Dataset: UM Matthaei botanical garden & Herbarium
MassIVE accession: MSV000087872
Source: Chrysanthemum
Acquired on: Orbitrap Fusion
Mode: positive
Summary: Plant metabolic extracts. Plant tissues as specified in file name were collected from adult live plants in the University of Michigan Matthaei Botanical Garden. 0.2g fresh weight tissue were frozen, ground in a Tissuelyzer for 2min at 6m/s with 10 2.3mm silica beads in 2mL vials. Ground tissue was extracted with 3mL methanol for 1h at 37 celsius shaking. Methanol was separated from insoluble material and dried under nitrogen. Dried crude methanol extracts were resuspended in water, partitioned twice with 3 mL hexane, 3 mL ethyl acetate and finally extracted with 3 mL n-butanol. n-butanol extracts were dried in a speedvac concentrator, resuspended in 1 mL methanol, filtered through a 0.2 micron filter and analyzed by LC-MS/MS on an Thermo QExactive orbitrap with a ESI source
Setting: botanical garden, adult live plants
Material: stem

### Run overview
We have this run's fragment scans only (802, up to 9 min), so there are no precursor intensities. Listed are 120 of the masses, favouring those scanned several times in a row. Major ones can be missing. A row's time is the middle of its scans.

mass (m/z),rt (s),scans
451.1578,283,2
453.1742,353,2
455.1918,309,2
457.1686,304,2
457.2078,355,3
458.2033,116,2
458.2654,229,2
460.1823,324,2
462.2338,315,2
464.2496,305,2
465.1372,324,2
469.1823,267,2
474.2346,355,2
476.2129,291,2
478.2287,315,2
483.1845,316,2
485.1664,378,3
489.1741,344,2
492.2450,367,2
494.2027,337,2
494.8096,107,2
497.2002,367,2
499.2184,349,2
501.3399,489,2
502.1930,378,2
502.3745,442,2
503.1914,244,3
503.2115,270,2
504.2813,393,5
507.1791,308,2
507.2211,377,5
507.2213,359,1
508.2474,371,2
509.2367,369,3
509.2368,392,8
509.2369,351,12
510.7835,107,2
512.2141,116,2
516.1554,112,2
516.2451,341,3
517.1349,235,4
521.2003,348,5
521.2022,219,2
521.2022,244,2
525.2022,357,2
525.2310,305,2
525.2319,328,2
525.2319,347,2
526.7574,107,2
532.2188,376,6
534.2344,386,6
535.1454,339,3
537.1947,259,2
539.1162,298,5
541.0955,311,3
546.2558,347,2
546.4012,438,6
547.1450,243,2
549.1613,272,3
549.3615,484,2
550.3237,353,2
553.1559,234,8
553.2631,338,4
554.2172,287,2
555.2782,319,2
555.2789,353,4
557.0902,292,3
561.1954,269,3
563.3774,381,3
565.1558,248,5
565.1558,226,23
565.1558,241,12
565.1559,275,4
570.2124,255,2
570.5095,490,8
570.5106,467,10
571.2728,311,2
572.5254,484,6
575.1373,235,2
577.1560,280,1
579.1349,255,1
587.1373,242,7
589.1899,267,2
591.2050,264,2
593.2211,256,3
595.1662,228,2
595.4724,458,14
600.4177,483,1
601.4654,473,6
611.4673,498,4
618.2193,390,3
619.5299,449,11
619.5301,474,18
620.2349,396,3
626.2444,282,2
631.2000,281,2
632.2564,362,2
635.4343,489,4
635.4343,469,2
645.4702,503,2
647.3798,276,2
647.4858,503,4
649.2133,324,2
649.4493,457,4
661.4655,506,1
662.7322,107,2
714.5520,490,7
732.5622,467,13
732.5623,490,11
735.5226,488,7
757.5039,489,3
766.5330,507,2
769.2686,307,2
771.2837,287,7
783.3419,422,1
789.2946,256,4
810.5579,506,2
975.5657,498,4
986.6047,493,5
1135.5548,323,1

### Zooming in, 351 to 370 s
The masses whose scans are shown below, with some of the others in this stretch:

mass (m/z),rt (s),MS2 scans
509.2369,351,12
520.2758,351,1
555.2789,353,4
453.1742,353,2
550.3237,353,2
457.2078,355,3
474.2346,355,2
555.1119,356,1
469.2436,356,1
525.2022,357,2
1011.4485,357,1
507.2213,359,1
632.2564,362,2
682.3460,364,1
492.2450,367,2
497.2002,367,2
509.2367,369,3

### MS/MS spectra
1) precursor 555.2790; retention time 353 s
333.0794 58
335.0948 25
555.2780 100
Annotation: Tentative composition C26H44NaO11+. Estimated probability 0.54.
Peaks: 333.0794 C11H18NaO10+; 335.0948 C11H20NaO10+; 555.2780 C26H44NaO11+ precursor

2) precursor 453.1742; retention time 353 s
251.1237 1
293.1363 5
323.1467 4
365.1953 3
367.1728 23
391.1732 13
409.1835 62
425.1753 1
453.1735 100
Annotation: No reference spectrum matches. Candidate ion formulas, none certain: C16H30N4O9P+ 0.10. Neutral losses: CO2 to 409.1835, C3H2O3 to 367.1728.

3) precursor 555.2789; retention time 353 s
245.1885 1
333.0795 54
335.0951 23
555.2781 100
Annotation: Tentative composition C26H44NaO11+. Estimated probability 0.54.
Peaks: 333.0795 C11H18NaO10+; 335.0951 C11H20NaO10+; 555.2781 C26H44NaO11+ precursor

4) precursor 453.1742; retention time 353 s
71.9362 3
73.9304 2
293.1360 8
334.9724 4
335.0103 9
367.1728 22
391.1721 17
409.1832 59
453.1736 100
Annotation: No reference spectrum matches. Candidate ion formulas, none certain: C20H30NaO10+ 0.18. Neutral losses: CO2 to 409.1832, C3H2O3 to 367.1728.

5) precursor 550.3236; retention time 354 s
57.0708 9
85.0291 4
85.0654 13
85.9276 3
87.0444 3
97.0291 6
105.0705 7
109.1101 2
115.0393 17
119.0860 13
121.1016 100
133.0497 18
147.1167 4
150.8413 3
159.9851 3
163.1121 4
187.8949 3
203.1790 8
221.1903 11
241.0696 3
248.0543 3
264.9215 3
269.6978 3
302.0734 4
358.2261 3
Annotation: Likely formula C26H44O11 ([M+NH4]+, ion C26H48NO11+). Estimated probability 0.95.
Peaks: 57.0708 C4H9+; 85.0654 C5H9O+; 97.0291 C5H5O2+; 105.0705 C8H9+; 115.0393 C5H7O3+; 119.0860 C9H11+; 121.1016 C9H13+; 133.0497 C5H9O4+; 147.1167 C11H15+; 163.1121 C11H15O+; 203.1790 C15H23+; 221.1903 C15H25O+

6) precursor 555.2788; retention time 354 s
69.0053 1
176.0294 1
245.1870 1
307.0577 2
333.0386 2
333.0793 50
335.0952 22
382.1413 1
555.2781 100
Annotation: Comes out with scan 5, and together they fit one molecule, C26H44O11, as [M+NH4]+ there and [M+Na]+ here. So this ion is probably C26H44NaO11+.
Peaks: 333.0793 C11H18NaO10+; 335.0952 C11H20NaO10+; 555.2781 C26H44NaO11+ precursor

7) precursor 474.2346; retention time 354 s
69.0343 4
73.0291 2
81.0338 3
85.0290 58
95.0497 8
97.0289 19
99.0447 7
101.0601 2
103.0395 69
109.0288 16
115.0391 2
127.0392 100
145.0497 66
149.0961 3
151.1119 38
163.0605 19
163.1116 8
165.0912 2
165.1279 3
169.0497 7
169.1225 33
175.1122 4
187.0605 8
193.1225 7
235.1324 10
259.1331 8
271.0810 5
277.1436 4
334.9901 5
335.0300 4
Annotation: Likely formula C22H32O10 ([M+NH4]+, ion C22H36NO10+). Estimated probability 0.98.
Peaks: 85.0290 C4H5O2+; 95.0497 C6H7O+; 97.0289 C5H5O2+; 99.0447 C5H7O2+; 103.0395 C4H7O3+; 109.0288 C6H5O2+; 127.0392 C6H7O3+; 145.0497 C6H9O4+; 151.1119 C10H15O+; 163.0605 C6H11O5+; 163.1116 C11H15O+; 169.0497 C8H9O4+; 169.1225 C10H17O2+; 175.1122 C12H15O+; 187.0605 C8H11O5+; 193.1225 C12H17O2+; 235.1324 C14H19O3+; 259.1331 C16H19O3+; 271.0810 C12H15O7+

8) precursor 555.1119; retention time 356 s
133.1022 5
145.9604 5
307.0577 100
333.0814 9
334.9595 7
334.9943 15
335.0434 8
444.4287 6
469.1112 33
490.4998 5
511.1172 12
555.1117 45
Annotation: Tentatively Maackiain-3-O-glucosyl-6''-O-malonate, O=C(O)CC(=O)OCC1OC(Oc2ccc3c(c2)OCC2c4cc5c(cc4OC32)OCO5)C(O)C(O)C1O or a related isomer (C25H24O13, [M+Na]+). A better scan would help confirm this. Estimated probability 0.63.
Peaks: 133.1022 C10H13+; 307.0577 C16H12NaO5+; 333.0814 C13H17O10+; 469.1112 C22H22NaO10+ (C3H2O3 lost); 555.1117 C25H24NaO13+ precursor
Ranked candidates for C25H24O13 [M+Na]+: Maackiain-3-O-glucosyl-6''-O-malonate, O=C(O)CC(=O)OCC1OC(Oc2ccc3c(c2)OCC2c4cc5c(cc4OC32)OCO5)C(O)C(O)C1O 37%; COc1ccc(-c2cc(=O)c3c(O)cc(OC4OC(COC(=O)CC(=O)O)C(O)C(O)C4O)cc3o2)cc1 11%; Biochanin A 7-(6-malonylglucoside), COc1ccc(-c2coc3cc(OC4OC(COC(=O)CC(=O)O)C(O)C(O)C4O)cc(O)c3c2=O)cc1 10%; other 42%

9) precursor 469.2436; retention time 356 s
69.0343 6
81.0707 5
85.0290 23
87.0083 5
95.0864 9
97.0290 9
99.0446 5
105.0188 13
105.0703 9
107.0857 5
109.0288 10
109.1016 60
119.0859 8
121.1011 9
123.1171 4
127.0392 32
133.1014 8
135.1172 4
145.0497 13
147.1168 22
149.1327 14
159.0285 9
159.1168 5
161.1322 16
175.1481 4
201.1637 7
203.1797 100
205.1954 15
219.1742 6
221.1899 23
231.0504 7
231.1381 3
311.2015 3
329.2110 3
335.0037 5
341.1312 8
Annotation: The ion is C24H37O9+. Estimated probability 0.99.
Peaks: 69.0343 C4H5O+; 81.0707 C6H9+; 85.0290 C4H5O2+; 87.0083 C3H3O3+; 95.0864 C7H11+; 97.0290 C5H5O2+; 99.0446 C5H7O2+; 105.0188 C3H5O4+; 105.0703 C8H9+; 107.0857 C8H11+; 109.0288 C6H5O2+; 109.1016 C8H13+; 119.0859 C9H11+; 121.1011 C9H13+; 123.1171 C9H15+; 127.0392 C6H7O3+; 133.1014 C10H13+; 135.1172 C10H15+; 145.0497 C6H9O4+; 147.1168 C11H15+; 149.1327 C11H17+; 159.0285 C6H7O5+; 159.1168 C12H15+; 161.1322 C12H17+; 201.1637 C15H21+; 203.1797 C15H23+; 205.1954 C15H25+; 219.1742 C15H23O+; 221.1899 C15H25O+; 231.0504 C9H11O7+

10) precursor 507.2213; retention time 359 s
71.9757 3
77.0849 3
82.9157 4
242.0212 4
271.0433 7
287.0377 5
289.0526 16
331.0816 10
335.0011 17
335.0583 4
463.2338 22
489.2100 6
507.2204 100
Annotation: The ion is C24H36NaO10+. A better scan would help confirm this.

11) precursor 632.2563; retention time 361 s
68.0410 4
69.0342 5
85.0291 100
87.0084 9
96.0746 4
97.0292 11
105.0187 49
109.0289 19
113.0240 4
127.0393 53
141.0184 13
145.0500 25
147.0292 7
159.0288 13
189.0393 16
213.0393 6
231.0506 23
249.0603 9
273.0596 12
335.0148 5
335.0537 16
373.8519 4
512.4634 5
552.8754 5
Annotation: Likely formula C28H38O15 ([M+NH4]+, ion C28H42NO15+). Estimated probability 0.95.
Peaks: 69.0342 C4H5O+; 85.0291 C4H5O2+; 87.0084 C3H3O3+; 97.0292 C5H5O2+; 105.0187 C3H5O4+; 109.0289 C6H5O2+; 127.0393 C6H7O3+; 141.0184 C6H5O4+; 145.0500 C6H9O4+; 147.0292 C5H7O5+; 159.0288 C6H7O5+; 189.0393 C7H9O6+; 213.0393 C9H9O6+; 231.0506 C9H11O7+; 249.0603 C9H13O8+; 273.0596 C11H13O8+; 335.0537 C19H11O6+

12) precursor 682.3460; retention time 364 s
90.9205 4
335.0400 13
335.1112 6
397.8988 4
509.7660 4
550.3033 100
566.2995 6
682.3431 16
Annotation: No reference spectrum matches. Candidate ion formulas, none certain: C34H52NO13+ 0.10. Neutral losses: C5H8O4 to 550.3033.

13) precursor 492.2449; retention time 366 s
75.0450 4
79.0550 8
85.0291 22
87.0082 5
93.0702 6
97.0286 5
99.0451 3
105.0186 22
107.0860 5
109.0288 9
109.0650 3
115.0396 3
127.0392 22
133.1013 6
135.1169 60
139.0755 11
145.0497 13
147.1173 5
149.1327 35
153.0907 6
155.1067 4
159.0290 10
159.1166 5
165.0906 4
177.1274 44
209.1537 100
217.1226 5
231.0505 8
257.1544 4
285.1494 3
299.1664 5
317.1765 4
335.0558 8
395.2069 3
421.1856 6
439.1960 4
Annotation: Likely formula C22H34O11 ([M+NH4]+, ion C22H38NO11+). Estimated probability 0.98.
Peaks: 79.0550 C6H7+; 85.0291 C4H5O2+; 87.0082 C3H3O3+; 93.0702 C7H9+; 97.0286 C5H5O2+; 105.0186 C3H5O4+; 107.0860 C8H11+; 109.0288 C6H5O2+; 127.0392 C6H7O3+; 133.1013 C10H13+; 135.1169 C10H15+; 139.0755 C8H11O2+; 145.0497 C6H9O4+; 147.1173 C11H15+; 149.1327 C11H17+; 153.0907 C9H13O2+; 155.1067 C9H15O2+; 159.0290 C6H7O5+; 159.1166 C12H15+; 165.0906 C10H13O2+; 177.1274 C12H17O+; 209.1537 C13H21O2+; 217.1226 C14H17O2+; 231.0505 C9H11O7+; 317.1765 C19H25O4+; 421.1856 C22H29O8+
Ranked candidates for C22H34O11 [M+NH4]+: CCC=CCC1C(CC(=O)OC)CCC1OC1OC(COC(=O)CC(=O)O)C(O)C(O)C1O (in silico) 15%; other 85%

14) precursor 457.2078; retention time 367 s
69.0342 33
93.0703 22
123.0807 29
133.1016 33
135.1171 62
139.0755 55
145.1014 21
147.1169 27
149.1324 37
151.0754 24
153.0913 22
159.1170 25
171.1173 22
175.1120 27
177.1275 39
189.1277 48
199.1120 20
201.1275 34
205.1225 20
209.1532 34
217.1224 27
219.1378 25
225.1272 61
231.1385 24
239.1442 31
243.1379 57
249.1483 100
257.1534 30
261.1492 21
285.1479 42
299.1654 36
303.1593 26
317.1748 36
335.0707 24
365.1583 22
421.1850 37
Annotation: This mass peaks at the same time as that of scan 7, and together they fit one molecule, C22H32O10, as [M+NH4]+ there and [M+H]+ here. That would make the ion C22H33O10+.
Peaks: 69.0342 C4H5O+; 93.0703 C7H9+; 123.0807 C8H11O+; 133.1016 C10H13+; 135.1171 C10H15+; 139.0755 C8H11O2+; 145.1014 C11H13+; 147.1169 C11H15+; 149.1324 C11H17+; 151.0754 C9H11O2+; 153.0913 C9H13O2+; 159.1170 C12H15+; 171.1173 C13H15+; 175.1120 C12H15O+; 177.1275 C12H17O+; 189.1277 C13H17O+; 199.1120 C14H15O+; 201.1275 C14H17O+; 205.1225 C13H17O2+; 209.1532 C13H21O2+; 217.1224 C14H17O2+; 219.1378 C14H19O2+; 225.1272 C16H17O+; 231.1385 C15H19O2+; 239.1442 C17H19O+; 243.1379 C16H19O2+; 249.1483 C15H21O3+; 257.1534 C17H21O2+; 261.1492 C16H21O3+ (C6H12O7 lost); 299.1654 C19H23O3+; 303.1593 C18H23O4+ (C4H10O6 lost); 317.1748 C19H25O4+ (C3H8O6 lost); 365.1583 C19H25O7+ (C3H8O3 lost); 421.1850 C22H29O8+ (2 H2O lost)

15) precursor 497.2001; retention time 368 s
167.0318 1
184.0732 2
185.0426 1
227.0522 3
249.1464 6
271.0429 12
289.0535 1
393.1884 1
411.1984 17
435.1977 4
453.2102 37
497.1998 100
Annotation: Appears at about the same time as scan 13, and the two masses fit one molecule, C22H34O11, as [M+NH4]+ there and [M+Na]+ here. So this ion is probably C22H34NaO11+.
Peaks: 227.0522 C8H12NaO6+; 249.1464 C13H22NaO3+; 271.0429 C9H12NaO8+; 411.1984 C19H32NaO8+ (C3H2O3 lost); 435.1977 C21H32NaO8+ (CH2O3 lost); 453.2102 C21H34NaO9+ (CO2 lost); 497.1998 C22H34NaO11+ precursor

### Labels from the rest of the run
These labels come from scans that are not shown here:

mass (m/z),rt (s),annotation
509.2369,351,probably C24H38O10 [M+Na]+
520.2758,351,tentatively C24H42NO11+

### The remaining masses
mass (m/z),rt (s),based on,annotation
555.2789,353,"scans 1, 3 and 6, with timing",probably [M+Na]+ of the molecule that gives 550.3237 (C26H44O11)
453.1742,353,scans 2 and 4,unassigned
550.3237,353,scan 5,probably C26H44O11 [M+NH4]+
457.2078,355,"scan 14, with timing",probably [M+H]+ of the molecule that gives 474.2346 (C22H32O10)
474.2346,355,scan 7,probably C22H32O10 [M+NH4]+
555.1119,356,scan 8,"tentatively Maackiain-3-O-glucosyl-6''-O-malonate or an isomer, C25H24O13 [M+Na]+"
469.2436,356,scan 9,C24H37O9+
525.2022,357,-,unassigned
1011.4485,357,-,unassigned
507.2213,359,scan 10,probably C24H36NaO10+
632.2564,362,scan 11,probably C28H38O15 [M+NH4]+
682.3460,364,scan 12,unassigned
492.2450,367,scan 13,probably C22H34O11 [M+NH4]+
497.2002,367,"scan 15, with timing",probably [M+Na]+ of the molecule that gives 492.2450 (C22H34O11)
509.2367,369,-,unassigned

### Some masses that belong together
- At 353 s, 2 masses probably come from one molecule, C26H44O11: 550.3237 [M+NH4]+ and 555.2789 [M+Na]+.
- At 355 s, 2 masses probably come from one molecule, C22H32O10: 474.2346 [M+NH4]+ and 457.2078 [M+H]+.
- At 367 s, 2 masses probably come from one molecule, C22H34O11: 492.2450 [M+NH4]+ and 497.2002 [M+Na]+.